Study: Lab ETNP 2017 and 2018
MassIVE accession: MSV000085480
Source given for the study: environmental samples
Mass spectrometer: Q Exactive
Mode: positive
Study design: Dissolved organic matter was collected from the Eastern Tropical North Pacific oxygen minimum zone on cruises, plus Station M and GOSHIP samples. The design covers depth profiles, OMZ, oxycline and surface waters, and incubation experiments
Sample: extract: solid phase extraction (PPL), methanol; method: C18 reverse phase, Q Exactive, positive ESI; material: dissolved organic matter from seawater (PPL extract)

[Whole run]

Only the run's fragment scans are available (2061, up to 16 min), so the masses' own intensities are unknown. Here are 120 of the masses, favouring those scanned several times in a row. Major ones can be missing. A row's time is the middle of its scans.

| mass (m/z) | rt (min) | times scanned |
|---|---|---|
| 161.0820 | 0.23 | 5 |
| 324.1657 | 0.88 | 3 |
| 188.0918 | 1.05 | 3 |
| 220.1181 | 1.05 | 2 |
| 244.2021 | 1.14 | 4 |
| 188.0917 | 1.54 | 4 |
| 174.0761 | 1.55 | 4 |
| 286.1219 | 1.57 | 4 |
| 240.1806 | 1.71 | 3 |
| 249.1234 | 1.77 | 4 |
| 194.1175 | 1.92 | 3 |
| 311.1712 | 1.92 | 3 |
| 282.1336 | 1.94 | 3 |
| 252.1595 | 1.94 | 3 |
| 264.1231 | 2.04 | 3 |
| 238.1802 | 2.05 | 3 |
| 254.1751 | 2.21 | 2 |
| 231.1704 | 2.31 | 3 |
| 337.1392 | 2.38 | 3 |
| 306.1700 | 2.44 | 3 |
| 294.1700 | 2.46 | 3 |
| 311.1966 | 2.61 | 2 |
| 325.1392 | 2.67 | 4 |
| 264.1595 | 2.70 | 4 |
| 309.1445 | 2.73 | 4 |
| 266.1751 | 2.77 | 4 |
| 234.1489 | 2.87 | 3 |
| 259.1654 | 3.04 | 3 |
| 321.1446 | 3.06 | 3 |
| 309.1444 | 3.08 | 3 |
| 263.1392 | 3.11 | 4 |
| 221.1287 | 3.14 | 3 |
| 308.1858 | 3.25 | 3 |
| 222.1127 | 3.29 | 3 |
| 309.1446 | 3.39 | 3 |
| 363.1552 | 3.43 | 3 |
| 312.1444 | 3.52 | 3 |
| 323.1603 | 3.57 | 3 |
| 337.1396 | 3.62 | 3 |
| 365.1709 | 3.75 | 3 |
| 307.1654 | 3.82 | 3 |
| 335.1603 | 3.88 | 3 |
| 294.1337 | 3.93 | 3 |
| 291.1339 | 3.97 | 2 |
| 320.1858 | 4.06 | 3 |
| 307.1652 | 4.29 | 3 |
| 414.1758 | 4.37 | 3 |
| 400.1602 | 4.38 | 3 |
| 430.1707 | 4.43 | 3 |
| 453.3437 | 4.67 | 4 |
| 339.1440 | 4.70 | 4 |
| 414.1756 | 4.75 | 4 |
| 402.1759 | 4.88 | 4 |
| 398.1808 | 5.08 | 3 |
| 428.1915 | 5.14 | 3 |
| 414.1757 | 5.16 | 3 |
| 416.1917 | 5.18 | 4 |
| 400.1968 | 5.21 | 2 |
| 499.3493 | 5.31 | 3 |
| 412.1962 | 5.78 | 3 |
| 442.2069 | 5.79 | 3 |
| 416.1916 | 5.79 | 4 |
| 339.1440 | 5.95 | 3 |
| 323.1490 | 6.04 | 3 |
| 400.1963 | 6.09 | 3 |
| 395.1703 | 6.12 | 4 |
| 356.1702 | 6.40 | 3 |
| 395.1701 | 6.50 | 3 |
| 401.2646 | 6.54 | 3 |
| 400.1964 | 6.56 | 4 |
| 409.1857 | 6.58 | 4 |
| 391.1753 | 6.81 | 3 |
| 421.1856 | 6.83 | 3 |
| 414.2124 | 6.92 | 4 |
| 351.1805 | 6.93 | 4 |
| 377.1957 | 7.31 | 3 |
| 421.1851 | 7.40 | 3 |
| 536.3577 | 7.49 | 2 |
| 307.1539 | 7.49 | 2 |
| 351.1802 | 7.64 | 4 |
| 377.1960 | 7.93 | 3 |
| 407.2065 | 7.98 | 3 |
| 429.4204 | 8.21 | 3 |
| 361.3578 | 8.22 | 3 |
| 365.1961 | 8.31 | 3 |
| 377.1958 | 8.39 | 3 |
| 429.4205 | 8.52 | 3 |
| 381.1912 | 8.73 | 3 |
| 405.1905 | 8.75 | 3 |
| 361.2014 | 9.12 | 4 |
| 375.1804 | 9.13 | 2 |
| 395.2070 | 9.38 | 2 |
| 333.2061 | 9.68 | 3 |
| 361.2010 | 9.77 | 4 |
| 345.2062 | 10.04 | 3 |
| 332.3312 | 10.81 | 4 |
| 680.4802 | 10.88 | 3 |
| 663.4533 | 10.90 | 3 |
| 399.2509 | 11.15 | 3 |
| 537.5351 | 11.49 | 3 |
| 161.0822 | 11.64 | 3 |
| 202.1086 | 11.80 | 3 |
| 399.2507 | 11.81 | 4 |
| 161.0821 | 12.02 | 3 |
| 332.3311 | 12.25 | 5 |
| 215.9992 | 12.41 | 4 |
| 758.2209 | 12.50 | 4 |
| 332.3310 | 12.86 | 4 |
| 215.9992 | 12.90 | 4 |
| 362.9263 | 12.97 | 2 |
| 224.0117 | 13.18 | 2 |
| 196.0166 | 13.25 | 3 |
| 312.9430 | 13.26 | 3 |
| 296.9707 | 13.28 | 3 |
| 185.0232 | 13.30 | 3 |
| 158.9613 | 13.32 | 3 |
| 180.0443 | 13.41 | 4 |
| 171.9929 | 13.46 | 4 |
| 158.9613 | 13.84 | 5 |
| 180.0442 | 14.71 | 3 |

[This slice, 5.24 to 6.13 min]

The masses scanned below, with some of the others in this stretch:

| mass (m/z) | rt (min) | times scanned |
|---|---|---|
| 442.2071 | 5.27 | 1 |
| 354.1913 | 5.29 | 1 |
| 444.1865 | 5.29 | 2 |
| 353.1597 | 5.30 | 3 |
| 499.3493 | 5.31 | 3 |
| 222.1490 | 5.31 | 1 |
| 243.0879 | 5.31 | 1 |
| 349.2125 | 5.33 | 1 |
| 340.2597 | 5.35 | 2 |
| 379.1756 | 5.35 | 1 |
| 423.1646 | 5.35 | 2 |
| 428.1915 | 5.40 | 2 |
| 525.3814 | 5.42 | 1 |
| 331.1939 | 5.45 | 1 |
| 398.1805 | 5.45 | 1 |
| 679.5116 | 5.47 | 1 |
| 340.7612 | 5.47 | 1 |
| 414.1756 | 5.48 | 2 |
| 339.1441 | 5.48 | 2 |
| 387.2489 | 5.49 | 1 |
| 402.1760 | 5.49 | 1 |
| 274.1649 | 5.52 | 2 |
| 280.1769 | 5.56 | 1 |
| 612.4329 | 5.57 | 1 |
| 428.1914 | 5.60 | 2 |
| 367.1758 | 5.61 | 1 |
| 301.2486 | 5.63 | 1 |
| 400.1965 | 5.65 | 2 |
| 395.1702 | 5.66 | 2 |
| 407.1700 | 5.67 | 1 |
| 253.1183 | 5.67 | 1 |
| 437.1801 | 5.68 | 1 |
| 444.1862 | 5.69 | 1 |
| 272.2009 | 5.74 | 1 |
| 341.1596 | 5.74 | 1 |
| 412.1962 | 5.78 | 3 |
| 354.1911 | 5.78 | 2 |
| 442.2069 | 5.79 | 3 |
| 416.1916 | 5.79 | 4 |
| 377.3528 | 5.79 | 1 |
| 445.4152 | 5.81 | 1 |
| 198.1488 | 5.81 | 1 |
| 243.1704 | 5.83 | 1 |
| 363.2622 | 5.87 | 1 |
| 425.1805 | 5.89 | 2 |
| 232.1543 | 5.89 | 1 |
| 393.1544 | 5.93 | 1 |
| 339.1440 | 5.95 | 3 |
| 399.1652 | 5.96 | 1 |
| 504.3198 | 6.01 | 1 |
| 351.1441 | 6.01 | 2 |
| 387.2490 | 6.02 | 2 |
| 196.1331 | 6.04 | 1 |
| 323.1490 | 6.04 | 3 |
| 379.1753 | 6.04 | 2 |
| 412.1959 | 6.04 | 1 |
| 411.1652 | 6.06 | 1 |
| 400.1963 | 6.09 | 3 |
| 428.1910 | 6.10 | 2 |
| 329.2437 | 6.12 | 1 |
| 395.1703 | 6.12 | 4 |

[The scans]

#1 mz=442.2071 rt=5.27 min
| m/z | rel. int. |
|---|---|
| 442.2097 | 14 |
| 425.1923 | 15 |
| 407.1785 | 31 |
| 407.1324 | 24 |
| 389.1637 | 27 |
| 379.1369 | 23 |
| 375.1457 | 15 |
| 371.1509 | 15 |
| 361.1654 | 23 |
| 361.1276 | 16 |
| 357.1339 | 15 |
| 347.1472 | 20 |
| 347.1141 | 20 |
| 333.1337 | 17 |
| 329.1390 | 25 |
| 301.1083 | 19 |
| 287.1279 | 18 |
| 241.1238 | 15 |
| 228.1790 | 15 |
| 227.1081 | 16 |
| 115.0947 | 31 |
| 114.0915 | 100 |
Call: Ion formula C21H32NO9+; adduct and structure open. This scan alone may not settle the call.

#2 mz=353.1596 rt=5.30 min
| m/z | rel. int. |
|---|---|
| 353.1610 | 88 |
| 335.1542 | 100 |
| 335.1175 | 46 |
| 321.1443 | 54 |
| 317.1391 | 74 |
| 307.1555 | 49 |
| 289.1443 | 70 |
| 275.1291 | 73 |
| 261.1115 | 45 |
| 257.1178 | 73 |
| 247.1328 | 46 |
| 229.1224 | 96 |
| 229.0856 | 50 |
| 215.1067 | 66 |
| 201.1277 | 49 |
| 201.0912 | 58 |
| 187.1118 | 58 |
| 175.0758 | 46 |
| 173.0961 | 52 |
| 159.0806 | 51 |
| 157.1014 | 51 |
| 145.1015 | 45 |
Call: Likely formula C18H24O7 ([M+H]+, ion C18H25O7+). Confidence 0.91.
Peak assignments:
145.1015: C11H13+
157.1014: C12H13+
159.0806: C11H11O+
173.0961: C12H13O+
175.0758: C11H11O2+
187.1118: C13H15O+
201.0912: C13H13O2+
201.1277: C14H17O+
215.1067: C14H15O2+
229.1224: C15H17O2+
247.1328: C15H19O3+
257.1178: C16H17O3+
261.1115: C15H17O4+ loss of C3H8O3
289.1443: C17H21O4+ loss of CH2O2 + H2O
317.1391: C18H21O5+ loss of 2 H2O
353.1610: precursor

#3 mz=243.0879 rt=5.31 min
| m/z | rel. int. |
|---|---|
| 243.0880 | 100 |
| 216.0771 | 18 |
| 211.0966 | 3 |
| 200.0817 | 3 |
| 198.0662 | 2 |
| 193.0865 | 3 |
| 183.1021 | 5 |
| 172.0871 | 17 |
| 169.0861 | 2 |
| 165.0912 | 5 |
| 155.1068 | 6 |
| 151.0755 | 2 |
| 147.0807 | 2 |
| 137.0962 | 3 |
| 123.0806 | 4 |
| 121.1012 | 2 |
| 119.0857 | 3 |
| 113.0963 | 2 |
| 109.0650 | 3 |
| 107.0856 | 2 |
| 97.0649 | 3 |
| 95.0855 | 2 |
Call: Likely lumichrome, Cc1cc2nc3[nH]c(=O)[nH]c(=O)c3nc2cc1C or a close isomer (C12H10N4O2, [M+H]+).

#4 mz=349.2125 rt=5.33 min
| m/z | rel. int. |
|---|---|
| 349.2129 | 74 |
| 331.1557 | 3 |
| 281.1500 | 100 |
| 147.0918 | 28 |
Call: Best ion formula, uncertain: C19H29N2O4+. Confidence 0.58.
Peak assignments:
147.0918: C9H11N2+
281.1500: C14H21N2O4+ loss of C5H8
349.2129: precursor

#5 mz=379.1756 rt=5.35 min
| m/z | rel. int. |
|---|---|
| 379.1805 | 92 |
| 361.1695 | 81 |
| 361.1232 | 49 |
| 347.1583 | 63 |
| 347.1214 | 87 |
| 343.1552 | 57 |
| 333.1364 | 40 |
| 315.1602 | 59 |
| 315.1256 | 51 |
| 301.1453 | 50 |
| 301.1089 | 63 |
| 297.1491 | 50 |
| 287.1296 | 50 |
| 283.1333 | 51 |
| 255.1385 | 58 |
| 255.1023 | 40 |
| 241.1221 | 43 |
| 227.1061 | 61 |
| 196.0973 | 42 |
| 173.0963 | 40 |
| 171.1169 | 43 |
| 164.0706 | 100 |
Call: Likely formula C20H26O7 ([M+H]+, ion C20H27O7+). This scan alone may not settle the call. Confidence 0.91.
Peak assignments:
171.1169: C13H15+
173.0963: C12H13O+
227.1061: C15H15O2+
241.1221: C16H17O2+
255.1385: C17H19O2+
283.1333: C18H19O3+
297.1491: C19H21O3+
315.1602: C19H23O4+ loss of CH2O2 + H2O
343.1552: C20H23O5+ loss of 2 H2O

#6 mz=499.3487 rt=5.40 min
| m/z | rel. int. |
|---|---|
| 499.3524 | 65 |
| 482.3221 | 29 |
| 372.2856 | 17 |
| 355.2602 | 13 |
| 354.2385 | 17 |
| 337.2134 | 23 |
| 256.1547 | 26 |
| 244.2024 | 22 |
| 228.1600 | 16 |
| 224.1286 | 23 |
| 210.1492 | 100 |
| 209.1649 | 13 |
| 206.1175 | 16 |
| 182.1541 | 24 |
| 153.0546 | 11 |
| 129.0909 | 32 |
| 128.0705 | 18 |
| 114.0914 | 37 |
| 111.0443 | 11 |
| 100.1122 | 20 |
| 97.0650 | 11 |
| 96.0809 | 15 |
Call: Losses from the precursor: NH3 to 482.3221. Ranked ion formulas (unconfirmed): C25H47N4O6+ 0.90. If C25H47N4O6+: assigned ions: 482.3221 C25H44N3O6+, 372.2856 C19H38N3O4+, 355.2602 C19H35N2O4+, 354.2385 C18H32N3O4+, 337.2134 C18H29N2O4+, 256.1547 C13H22NO4+, 244.2024 C12H26N3O2+, 228.1600 C12H22NO3+, 224.1286 C12H18NO3+, 210.1492 C12H20NO2+, 209.1649 C12H21N2O+, 206.1175 C12H16NO2+, 182.1541 C11H20NO+, 153.0546 C8H9O3+, 129.0909 C7H13O2+, 128.0705 C6H10NO2+, 114.0914 C6H12NO+, 111.0443 C6H7O2+, 100.1122 C6H14N+, 97.0650 C6H9O+, 96.0809 C6H10N+.

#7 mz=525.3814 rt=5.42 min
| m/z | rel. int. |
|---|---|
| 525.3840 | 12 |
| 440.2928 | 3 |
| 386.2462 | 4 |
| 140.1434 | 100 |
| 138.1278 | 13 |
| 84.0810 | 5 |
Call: By mass alone: 140.1434 C9H18N+, 138.1278 C9H16N+, 84.0810 C5H10N+. Ranked ion formulas (unconfirmed): C29H54N2O4P+ 0.08.

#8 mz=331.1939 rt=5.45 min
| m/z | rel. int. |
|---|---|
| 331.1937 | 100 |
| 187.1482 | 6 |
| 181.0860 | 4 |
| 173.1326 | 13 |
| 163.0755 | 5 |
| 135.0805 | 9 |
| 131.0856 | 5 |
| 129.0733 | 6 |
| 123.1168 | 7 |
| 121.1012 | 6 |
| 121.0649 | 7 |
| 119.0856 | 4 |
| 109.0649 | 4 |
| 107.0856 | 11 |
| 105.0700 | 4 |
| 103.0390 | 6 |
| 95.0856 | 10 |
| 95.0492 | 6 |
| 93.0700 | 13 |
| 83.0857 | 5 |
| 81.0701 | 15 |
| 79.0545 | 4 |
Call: Ranked ion formulas (unconfirmed): C17H31O4S+ 0.51. If right, neutral C17H30O4S, [M+H]+. If C17H31O4S+: fragments: 187.1482 C14H19+, 181.0860 C10H13O3+, 173.1326 C13H17+, 163.0755 C10H11O2+, 135.0805 C9H11O+, 131.0856 C10H11+, 129.0733 C7H13S+, 123.1168 C9H15+, 121.1012 C9H13+, 121.0649 C8H9O+, 119.0856 C9H11+, 109.0649 C7H9O+, 107.0856 C8H11+, 105.0700 C8H9+, 103.0390 C4H7O3+, 95.0856 C7H11+, 95.0492 C6H7O+, 93.0700 C7H9+, 83.0857 C6H11+, 81.0701 C6H9+, 79.0545 C6H7+.

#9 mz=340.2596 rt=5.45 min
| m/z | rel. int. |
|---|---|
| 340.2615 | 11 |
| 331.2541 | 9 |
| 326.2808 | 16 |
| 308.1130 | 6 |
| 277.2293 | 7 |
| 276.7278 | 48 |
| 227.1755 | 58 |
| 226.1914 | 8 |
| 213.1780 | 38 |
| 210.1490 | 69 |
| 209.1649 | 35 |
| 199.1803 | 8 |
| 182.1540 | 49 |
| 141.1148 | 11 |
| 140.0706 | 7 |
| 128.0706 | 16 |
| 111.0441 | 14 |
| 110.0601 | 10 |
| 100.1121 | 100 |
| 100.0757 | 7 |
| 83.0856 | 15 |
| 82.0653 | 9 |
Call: Best ion formula, uncertain: C18H34N3O3+. Confidence 0.50.
Peak assignments:
82.0653: C5H8N+
83.0856: C6H11+
100.0757: C5H10NO+
100.1121: C6H14N+
110.0601: C6H8NO+
111.0441: C6H7O2+
128.0706: C6H10NO2+
140.0706: C7H10NO2+
182.1540: C11H20NO+
199.1803: C11H23N2O+
209.1649: C12H21N2O+
210.1490: C12H20NO2+
226.1914: C12H24N3O+
227.1755: C12H23N2O2+
340.2615: precursor

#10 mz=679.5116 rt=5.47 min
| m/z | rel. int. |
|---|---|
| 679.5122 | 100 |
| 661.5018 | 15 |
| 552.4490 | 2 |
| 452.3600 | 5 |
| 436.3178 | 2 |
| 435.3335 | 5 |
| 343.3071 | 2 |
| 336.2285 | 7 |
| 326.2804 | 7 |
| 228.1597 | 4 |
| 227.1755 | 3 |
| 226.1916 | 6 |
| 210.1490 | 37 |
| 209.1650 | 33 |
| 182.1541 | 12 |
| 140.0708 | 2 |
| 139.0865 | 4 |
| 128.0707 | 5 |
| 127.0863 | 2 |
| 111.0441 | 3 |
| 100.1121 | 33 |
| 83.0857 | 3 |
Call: [M+H]+ of C36H66N6O6; a weak lead is O=C1CCCCC(=O)NCCCCCCNC(=O)CCCCC(=O)NCCCCCCNC(=O)CCCCC(=O)NCCCCCCN1 or something close to it. Confidence 0.51.
Peak assignments:
83.0857: C6H11+
100.1121: C6H14N+
111.0441: C6H7O2+
127.0863: C6H11N2O+
128.0707: C6H10NO2+
139.0865: C7H11N2O+
140.0708: C7H10NO2+
182.1541: C11H20NO+
209.1650: C12H21N2O+
210.1490: C12H20NO2+
226.1916: C12H24N3O+
227.1755: C12H23N2O2+
228.1597: C12H22NO3+
326.2804: C18H36N3O2+
336.2285: C18H30N3O3+
343.3071: C18H39N4O2+
435.3335: C24H43N4O3+
436.3178: C24H42N3O4+
452.3600: C24H46N5O3+
552.4490: C30H58N5O4+
661.5018: C36H65N6O5+ loss of H2O
679.5122: precursor
Possible structures for C36H66N6O6 [M+H]+ (probability):
O=C1CCCCC(=O)NCCCCCCNC(=O)CCCCC(=O)NCCCCCCNC(=O)CCCCC(=O)NCCCCCCN1, p=35%
none of these, p=65%

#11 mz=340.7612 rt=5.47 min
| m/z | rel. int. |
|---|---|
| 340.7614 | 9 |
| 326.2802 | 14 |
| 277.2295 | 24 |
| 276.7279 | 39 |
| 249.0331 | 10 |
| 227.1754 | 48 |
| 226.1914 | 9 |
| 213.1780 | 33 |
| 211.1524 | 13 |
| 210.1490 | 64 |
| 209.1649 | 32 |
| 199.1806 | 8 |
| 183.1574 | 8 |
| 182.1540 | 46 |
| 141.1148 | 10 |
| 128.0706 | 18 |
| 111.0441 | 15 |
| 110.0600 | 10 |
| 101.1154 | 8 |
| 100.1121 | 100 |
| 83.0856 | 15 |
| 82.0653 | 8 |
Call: By mass alone: 128.0706 C6H10NO2+, 111.0441 C6H7O2+, 110.0600 C6H8NO+, 100.1121 C6H14N+, 83.0856 C6H11+, 82.0653 C5H8N+.

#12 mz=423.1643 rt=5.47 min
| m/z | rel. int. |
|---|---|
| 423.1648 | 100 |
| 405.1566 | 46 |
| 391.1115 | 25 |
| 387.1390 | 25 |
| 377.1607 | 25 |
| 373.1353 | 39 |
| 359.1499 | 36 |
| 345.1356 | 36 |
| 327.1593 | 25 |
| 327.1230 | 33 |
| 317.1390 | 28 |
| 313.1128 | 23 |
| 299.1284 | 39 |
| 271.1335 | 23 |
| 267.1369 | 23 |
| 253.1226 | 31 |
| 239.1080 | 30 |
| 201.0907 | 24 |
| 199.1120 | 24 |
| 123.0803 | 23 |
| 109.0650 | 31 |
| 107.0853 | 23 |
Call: Likely formula C21H26O9 ([M+H]+, ion C21H27O9+). Confidence 0.87.
Peak assignments:
107.0853: C8H11+
109.0650: C7H9O+
123.0803: C8H11O+
199.1120: C14H15O+
201.0907: C13H13O2+
253.1226: C17H17O2+
271.1335: C17H19O3+
299.1284: C18H19O4+
317.1390: C18H21O5+
327.1230: C19H19O5+
327.1593: C20H23O4+ loss of CH4O5
359.1499: C20H23O6+ loss of CH2O2 + H2O
377.1607: C20H25O7+ loss of CH2O2
423.1648: precursor

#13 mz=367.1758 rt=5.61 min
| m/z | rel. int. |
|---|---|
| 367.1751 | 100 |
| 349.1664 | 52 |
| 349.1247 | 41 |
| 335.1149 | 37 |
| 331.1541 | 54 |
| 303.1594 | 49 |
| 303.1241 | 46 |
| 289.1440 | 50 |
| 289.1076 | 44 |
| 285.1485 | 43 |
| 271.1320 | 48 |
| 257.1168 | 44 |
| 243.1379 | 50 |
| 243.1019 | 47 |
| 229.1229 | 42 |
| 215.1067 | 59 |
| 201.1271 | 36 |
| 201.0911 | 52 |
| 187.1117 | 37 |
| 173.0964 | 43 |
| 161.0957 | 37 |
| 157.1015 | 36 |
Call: Likely formula C19H26O7 ([M+H]+, ion C19H27O7+). Confidence 0.85.
Peak assignments:
157.1015: C12H13+
161.0957: C11H13O+
173.0964: C12H13O+
187.1117: C13H15O+
201.0911: C13H13O2+
201.1271: C14H17O+
215.1067: C14H15O2+
229.1229: C15H17O2+
243.1379: C16H19O2+
257.1168: C16H17O3+
271.1320: C17H19O3+
285.1485: C18H21O3+
289.1076: C16H17O5+
289.1440: C17H21O4+ loss of C2H6O3
303.1594: C18H23O4+ loss of CH2O2 + H2O
331.1541: C19H23O5+ loss of 2 H2O
367.1751: precursor

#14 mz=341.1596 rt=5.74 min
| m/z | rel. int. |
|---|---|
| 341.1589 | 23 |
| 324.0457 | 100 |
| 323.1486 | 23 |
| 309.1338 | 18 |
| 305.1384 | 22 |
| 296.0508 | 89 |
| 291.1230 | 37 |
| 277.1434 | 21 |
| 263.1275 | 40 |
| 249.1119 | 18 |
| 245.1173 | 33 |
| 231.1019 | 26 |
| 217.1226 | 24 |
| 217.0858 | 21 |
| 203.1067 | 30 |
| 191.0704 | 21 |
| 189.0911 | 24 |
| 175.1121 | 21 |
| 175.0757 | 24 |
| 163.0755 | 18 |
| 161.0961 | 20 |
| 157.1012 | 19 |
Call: Best ion formula, uncertain: C17H25O7+. Confidence 0.56.
Peak assignments:
157.1012: C12H13+
161.0961: C11H13O+
163.0755: C10H11O2+
175.0757: C11H11O2+
175.1121: C12H15O+
189.0911: C12H13O2+
191.0704: C11H11O3+
203.1067: C13H15O2+
217.1226: C14H17O2+
231.1019: C14H15O3+
245.1173: C15H17O3+
249.1119: C14H17O4+ loss of C3H8O3
263.1275: C15H19O4+ loss of C2H6O3
277.1434: C16H21O4+ loss of CH2O2 + H2O
291.1230: C16H19O5+
305.1384: C17H21O5+ loss of 2 H2O
309.1338: C16H21O6+ loss of CH4O
323.1486: C17H23O6+ loss of H2O
341.1589: precursor

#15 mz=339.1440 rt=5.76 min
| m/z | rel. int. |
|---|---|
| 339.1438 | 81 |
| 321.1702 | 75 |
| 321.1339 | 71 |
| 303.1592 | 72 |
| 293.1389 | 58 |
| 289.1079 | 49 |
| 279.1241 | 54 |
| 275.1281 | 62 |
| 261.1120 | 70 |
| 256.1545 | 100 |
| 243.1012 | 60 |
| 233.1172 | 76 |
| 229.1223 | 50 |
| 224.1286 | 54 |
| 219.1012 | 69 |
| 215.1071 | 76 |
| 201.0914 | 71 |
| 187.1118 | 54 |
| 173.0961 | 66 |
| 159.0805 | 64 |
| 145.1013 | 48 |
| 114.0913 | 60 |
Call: Likely formula C17H22O7 ([M+H]+, ion C17H23O7+). Confidence 0.91.
Peak assignments:
145.1013: C11H13+
159.0805: C11H11O+
173.0961: C12H13O+
187.1118: C13H15O+
201.0914: C13H13O2+
215.1071: C14H15O2+
219.1012: C13H15O3+
229.1223: C15H17O2+
233.1172: C14H17O3+
243.1012: C15H15O3+
261.1120: C15H17O4+ loss of C2H6O3
275.1281: C16H19O4+ loss of CH2O2 + H2O
289.1079: C16H17O5+
293.1389: C16H21O5+ loss of CH2O2
321.1339: C17H21O6+ loss of H2O
339.1438: precursor
Possible structures for C17H22O7 [M+H]+ (probability):
Oidiodendrolide B, COC1OC(=O)CC2(O)C3(C)CCCC4(C)C(=O)OC(C43)C3OC132, p=7%
COC(=O)C1(C)CC2(O)C(=O)OC13CCC(C)C1(C)CC(=O)OC213, p=5%
none of these, p=88%

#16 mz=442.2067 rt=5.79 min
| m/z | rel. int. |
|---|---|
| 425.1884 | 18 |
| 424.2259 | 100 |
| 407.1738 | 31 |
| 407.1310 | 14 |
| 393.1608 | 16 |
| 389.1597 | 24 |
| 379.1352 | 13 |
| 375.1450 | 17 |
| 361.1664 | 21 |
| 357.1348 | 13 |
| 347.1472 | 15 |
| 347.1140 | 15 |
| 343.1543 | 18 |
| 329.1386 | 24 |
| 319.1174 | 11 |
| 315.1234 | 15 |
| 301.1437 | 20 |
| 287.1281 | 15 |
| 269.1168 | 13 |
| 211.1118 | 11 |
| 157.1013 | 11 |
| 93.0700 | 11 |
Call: Likely formula C21H28O9 ([M+NH4]+, ion C21H32NO9+).

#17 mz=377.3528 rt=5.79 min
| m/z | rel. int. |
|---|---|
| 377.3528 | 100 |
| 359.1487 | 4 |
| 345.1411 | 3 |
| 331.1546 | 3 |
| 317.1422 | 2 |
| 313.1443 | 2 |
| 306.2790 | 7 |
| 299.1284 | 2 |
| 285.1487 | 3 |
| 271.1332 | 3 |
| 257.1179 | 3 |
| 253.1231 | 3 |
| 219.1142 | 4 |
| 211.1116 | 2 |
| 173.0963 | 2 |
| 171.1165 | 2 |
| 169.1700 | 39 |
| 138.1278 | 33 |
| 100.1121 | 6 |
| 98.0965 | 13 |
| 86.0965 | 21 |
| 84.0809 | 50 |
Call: Ranked ion formulas (unconfirmed): C24H45N2O+ 0.72. If right, neutral C24H44N2O, [M+H]+. If C24H45N2O+: fragments: 306.2790 C20H36NO+, 169.1700 C10H21N2+, 138.1278 C9H16N+, 100.1121 C6H14N+, 98.0965 C6H12N+, 86.0965 C5H12N+, 84.0809 C5H10N+.

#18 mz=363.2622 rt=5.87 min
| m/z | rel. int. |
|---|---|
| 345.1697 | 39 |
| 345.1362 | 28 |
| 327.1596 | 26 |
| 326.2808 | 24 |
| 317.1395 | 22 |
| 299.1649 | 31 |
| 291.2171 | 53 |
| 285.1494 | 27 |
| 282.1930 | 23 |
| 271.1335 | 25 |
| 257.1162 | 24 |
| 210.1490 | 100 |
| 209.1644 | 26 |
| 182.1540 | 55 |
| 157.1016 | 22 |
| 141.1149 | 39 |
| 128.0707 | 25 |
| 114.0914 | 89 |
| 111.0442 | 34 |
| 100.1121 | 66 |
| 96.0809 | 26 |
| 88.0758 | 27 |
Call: By mass alone: 157.1016 C12H13+, 128.0707 C6H10NO2+, 114.0914 C6H12NO+, 111.0442 C6H7O2+, 100.1121 C6H14N+, 96.0809 C6H10N+, 88.0758 C4H10NO+.

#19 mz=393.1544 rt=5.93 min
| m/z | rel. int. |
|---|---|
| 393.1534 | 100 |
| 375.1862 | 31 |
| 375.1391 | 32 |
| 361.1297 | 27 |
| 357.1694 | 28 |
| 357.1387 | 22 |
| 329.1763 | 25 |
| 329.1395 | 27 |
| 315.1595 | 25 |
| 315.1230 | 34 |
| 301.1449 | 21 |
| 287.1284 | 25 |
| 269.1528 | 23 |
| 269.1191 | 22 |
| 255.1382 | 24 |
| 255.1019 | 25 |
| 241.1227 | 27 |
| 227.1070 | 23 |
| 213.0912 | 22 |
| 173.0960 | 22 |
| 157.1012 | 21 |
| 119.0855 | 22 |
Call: Likely formula C20H24O8 ([M+H]+, ion C20H25O8+). Confidence 0.83.
Peak assignments:
119.0855: C9H11+
157.1012: C12H13+
173.0960: C12H13O+
213.0912: C14H13O2+
227.1070: C15H15O2+
241.1227: C16H17O2+
255.1019: C16H15O3+
255.1382: C17H19O2+
269.1528: C18H21O2+
287.1284: C17H19O4+
315.1230: C18H19O5+ loss of C2H6O3
315.1595: C19H23O4+ loss of CH2O4
329.1395: C19H21O5+ loss of CH2O2 + H2O
393.1534: precursor
Possible structures for C20H24O8 [M+H]+ (probability):
COC(=O)C(C)C1OC(=O)C=C2C1C(O)C1OC(=O)C3(C)CC4OC4C2(C)C13 (in silico), p=8%
COC(=O)C(C)c1oc(=O)cc2c1CC1OC(=O)C3(C)C(O)C(C)OC2(C)C13, p=4%
none of these, p=88%

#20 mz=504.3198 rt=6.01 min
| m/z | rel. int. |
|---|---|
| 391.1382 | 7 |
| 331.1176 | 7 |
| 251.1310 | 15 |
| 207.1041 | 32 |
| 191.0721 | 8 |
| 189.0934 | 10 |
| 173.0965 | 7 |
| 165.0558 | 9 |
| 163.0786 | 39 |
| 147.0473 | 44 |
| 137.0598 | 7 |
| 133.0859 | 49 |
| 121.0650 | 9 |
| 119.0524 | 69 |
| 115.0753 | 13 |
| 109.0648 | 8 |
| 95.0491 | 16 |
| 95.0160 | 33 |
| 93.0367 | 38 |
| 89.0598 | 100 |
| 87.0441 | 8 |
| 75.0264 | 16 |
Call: By mass alone: 137.0598 C8H9O2+, 133.0859 C6H13O3+, 121.0650 C8H9O+, 115.0753 C6H11O2+, 109.0648 C7H9O+, 95.0491 C6H7O+, 89.0598 C4H9O2+, 87.0441 C4H7O2+.

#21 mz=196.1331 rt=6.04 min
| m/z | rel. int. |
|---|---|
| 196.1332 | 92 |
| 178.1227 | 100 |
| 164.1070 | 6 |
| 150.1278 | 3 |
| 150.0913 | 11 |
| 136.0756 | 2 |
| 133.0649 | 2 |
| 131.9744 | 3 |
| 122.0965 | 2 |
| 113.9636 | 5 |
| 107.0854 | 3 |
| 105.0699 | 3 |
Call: Ion formula C11H18NO2+; adduct and structure open. Confidence 1.00.
Peak assignments:
150.0913: C9H12NO+ loss of C2H6O
164.1070: C10H14NO+ loss of CH4O
178.1227: C11H16NO+ loss of H2O
196.1332: precursor

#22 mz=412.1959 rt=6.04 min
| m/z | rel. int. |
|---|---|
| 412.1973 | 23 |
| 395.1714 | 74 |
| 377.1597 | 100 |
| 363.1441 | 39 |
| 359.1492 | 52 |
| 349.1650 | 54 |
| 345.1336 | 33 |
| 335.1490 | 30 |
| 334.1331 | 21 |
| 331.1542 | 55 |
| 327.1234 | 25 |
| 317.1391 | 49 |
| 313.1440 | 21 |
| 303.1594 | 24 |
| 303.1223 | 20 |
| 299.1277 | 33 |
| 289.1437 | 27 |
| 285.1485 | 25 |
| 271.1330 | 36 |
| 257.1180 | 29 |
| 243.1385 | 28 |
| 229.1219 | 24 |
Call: Likely formula C20H26O8 ([M+NH4]+, ion C20H30NO8+). Confidence 0.95.
Peak assignments:
229.1219: C15H17O2+
243.1385: C16H19O2+
271.1330: C17H19O3+
285.1485: C18H21O3+
289.1437: C17H21O4+
299.1277: C18H19O4+
303.1223: C17H19O5+
303.1594: C18H23O4+
313.1440: C19H21O4+
317.1391: C18H21O5+
327.1234: C19H19O5+
331.1542: C19H23O5+
335.1490: C18H23O6+ loss of C2H7NO2
345.1336: C19H21O6+
349.1650: C19H25O6+ loss of CH5NO2
359.1492: C20H23O6+ loss of 2 H2O + NH3
363.1441: C19H23O7+
377.1597: C20H25O7+ loss of H2O + NH3
395.1714: C20H27O8+ loss of NH3
412.1973: precursor

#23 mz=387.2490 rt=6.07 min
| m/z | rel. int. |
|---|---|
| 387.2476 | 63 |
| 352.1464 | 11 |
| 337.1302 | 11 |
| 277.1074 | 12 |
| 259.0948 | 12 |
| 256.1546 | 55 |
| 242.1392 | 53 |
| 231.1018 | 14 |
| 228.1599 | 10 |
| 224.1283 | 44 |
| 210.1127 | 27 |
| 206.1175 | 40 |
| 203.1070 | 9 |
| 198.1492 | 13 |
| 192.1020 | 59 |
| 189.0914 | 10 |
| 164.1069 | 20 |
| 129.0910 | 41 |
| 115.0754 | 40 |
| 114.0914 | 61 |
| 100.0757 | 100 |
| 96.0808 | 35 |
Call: Likely formula C19H34N2O6 ([M+H]+, ion C19H35N2O6+). Confidence 0.95.
Peak assignments:
96.0808: C6H10N+
100.0757: C5H10NO+
114.0914: C6H12NO+
115.0754: C6H11O2+
129.0910: C7H13O2+
164.1069: C10H14NO+
189.0914: C12H13O2+
192.1020: C11H14NO2+
198.1492: C11H20NO2+
203.1070: C13H15O2+
206.1175: C12H16NO2+
210.1127: C11H16NO3+
224.1283: C12H18NO3+
228.1599: C12H22NO3+
242.1392: C12H20NO4+
256.1546: C13H22NO4+
387.2476: precursor

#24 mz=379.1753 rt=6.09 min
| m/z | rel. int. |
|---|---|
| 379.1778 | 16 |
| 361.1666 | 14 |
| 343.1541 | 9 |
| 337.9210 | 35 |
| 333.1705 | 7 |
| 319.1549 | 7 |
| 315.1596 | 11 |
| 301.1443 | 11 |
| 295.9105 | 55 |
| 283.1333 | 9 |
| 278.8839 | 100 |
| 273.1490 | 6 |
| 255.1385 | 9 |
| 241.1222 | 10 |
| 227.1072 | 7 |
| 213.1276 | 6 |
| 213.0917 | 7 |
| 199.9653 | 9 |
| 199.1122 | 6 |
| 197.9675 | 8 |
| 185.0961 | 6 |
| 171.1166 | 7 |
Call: Likely formula C20H26O7 ([M+H]+, ion C20H27O7+). Some main peaks are unassigned, so the spectrum may be mixed.

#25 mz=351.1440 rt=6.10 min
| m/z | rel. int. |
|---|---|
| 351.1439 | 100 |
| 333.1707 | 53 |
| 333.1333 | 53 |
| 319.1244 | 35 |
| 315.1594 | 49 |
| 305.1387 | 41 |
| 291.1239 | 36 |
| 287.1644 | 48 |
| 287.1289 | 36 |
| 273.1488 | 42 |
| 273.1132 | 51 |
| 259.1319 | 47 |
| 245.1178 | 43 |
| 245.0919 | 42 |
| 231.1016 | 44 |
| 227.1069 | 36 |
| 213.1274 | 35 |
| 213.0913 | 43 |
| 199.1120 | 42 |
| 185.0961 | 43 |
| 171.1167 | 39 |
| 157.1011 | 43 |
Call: Ion formula C18H23O7+; adduct and structure open. May be an in-source fragment. Confidence 1.00.
Peak assignments:
157.1011: C12H13+
171.1167: C13H15+
185.0961: C13H13O+
199.1120: C14H15O+
213.0913: C14H13O2+
213.1274: C15H17O+
227.1069: C15H15O2+
231.1016: C14H15O3+
245.1178: C15H17O3+
273.1132: C16H17O4+ loss of C2H6O3
273.1488: C17H21O3+ loss of CH2O4
305.1387: C17H21O5+ loss of CH2O2
333.1333: C18H21O6+ loss of H2O
351.1439: precursor

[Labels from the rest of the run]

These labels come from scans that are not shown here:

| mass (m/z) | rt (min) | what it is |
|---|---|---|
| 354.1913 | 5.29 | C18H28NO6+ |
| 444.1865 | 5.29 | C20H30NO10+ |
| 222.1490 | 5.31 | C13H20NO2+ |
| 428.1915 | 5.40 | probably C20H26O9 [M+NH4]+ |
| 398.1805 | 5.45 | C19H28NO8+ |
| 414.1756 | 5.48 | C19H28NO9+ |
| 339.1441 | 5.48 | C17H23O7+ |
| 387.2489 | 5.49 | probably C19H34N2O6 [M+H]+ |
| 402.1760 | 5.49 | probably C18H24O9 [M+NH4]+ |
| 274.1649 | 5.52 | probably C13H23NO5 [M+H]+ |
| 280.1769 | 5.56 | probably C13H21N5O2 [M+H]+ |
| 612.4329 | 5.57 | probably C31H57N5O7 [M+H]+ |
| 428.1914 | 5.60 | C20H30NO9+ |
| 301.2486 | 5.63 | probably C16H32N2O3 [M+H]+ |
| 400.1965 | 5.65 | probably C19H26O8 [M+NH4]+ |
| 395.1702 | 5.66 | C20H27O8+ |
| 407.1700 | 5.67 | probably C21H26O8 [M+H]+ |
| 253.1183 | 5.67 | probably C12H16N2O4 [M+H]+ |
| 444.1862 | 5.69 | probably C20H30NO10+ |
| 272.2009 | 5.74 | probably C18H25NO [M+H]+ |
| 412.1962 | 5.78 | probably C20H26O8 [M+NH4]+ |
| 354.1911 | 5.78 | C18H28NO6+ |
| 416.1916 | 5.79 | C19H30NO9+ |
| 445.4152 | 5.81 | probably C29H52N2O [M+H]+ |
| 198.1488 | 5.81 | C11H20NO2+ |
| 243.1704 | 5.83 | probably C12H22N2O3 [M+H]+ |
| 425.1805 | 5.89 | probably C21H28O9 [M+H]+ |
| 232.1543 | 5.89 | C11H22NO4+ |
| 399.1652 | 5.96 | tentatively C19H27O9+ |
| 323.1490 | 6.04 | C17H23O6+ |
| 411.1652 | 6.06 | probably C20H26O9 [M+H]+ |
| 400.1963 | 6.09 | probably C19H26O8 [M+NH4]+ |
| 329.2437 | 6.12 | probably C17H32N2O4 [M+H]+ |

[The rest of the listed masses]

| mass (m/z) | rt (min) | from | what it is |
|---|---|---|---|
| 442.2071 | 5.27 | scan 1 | probably C21H32NO9+ |
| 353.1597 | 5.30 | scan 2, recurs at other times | probably C18H24O7 [M+H]+ (perhaps background, or a peak's tail) |
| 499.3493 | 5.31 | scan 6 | unknown |
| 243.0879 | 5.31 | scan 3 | likely lumichrome or an isomer, C12H10N4O2 [M+H]+ |
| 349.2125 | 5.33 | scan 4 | tentatively C19H29N2O4+ |
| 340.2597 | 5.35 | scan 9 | tentatively C18H34N3O3+ |
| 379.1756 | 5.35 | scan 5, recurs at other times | probably C20H26O7 [M+H]+ (perhaps background, or a peak's tail) |
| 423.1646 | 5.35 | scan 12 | probably C21H26O9 [M+H]+ |
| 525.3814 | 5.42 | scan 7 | unknown |
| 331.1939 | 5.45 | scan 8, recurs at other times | unknown (perhaps background, or a peak's tail) |
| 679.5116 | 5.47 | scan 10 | tentatively O=C1CCCCC(=O)NCCCCCCNC(=O)CCCCC(=O)NCCCCCCNC(=O)CCCCC(=O)NCCCCCCN1 or an isomer, C36H66N6O6 [M+H]+, usually a lab contaminant |
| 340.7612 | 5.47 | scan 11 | unknown |
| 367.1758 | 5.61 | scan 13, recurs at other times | probably C19H26O7 [M+H]+ (perhaps background, or a peak's tail) |
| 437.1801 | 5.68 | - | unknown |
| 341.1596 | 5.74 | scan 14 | tentatively C17H25O7+ |
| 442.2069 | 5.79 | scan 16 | probably C21H28O9 [M+NH4]+ |
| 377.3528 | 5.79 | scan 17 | unknown |
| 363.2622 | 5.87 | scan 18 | unknown |
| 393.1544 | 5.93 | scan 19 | probably C20H24O8 [M+H]+ |
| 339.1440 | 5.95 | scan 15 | probably C17H22O7 [M+H]+ |
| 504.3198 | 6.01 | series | probably an ethoxylated polymer, one of a series 44.026 Da apart in neutral mass |
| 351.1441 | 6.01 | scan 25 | C18H23O7+ |
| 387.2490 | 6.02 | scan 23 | probably C19H34N2O6 [M+H]+ |
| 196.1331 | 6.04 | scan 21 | C11H18NO2+ |
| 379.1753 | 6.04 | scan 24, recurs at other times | probably C20H26O7 [M+H]+ (the spectrum may be mixed) (perhaps background, or a peak's tail) |
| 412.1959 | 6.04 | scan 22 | probably C20H26O8 [M+NH4]+ |
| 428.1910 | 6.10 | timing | probably [M+NH4]+ of the molecule that gives 411.1652 (C20H26O9) |
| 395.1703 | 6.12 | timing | probably [M+H]+ of the molecule that gives 412.1959 (C20H26O8) |

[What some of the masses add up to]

- At 6.04 min, 2 masses probably come from one molecule, C20H26O8: 412.1959 [M+NH4]+ and 395.1703 [M+H]+.
- At 6.06 min, 2 masses probably come from one molecule, C20H26O9: 411.1652 [M+H]+ and 428.1910 [M+NH4]+.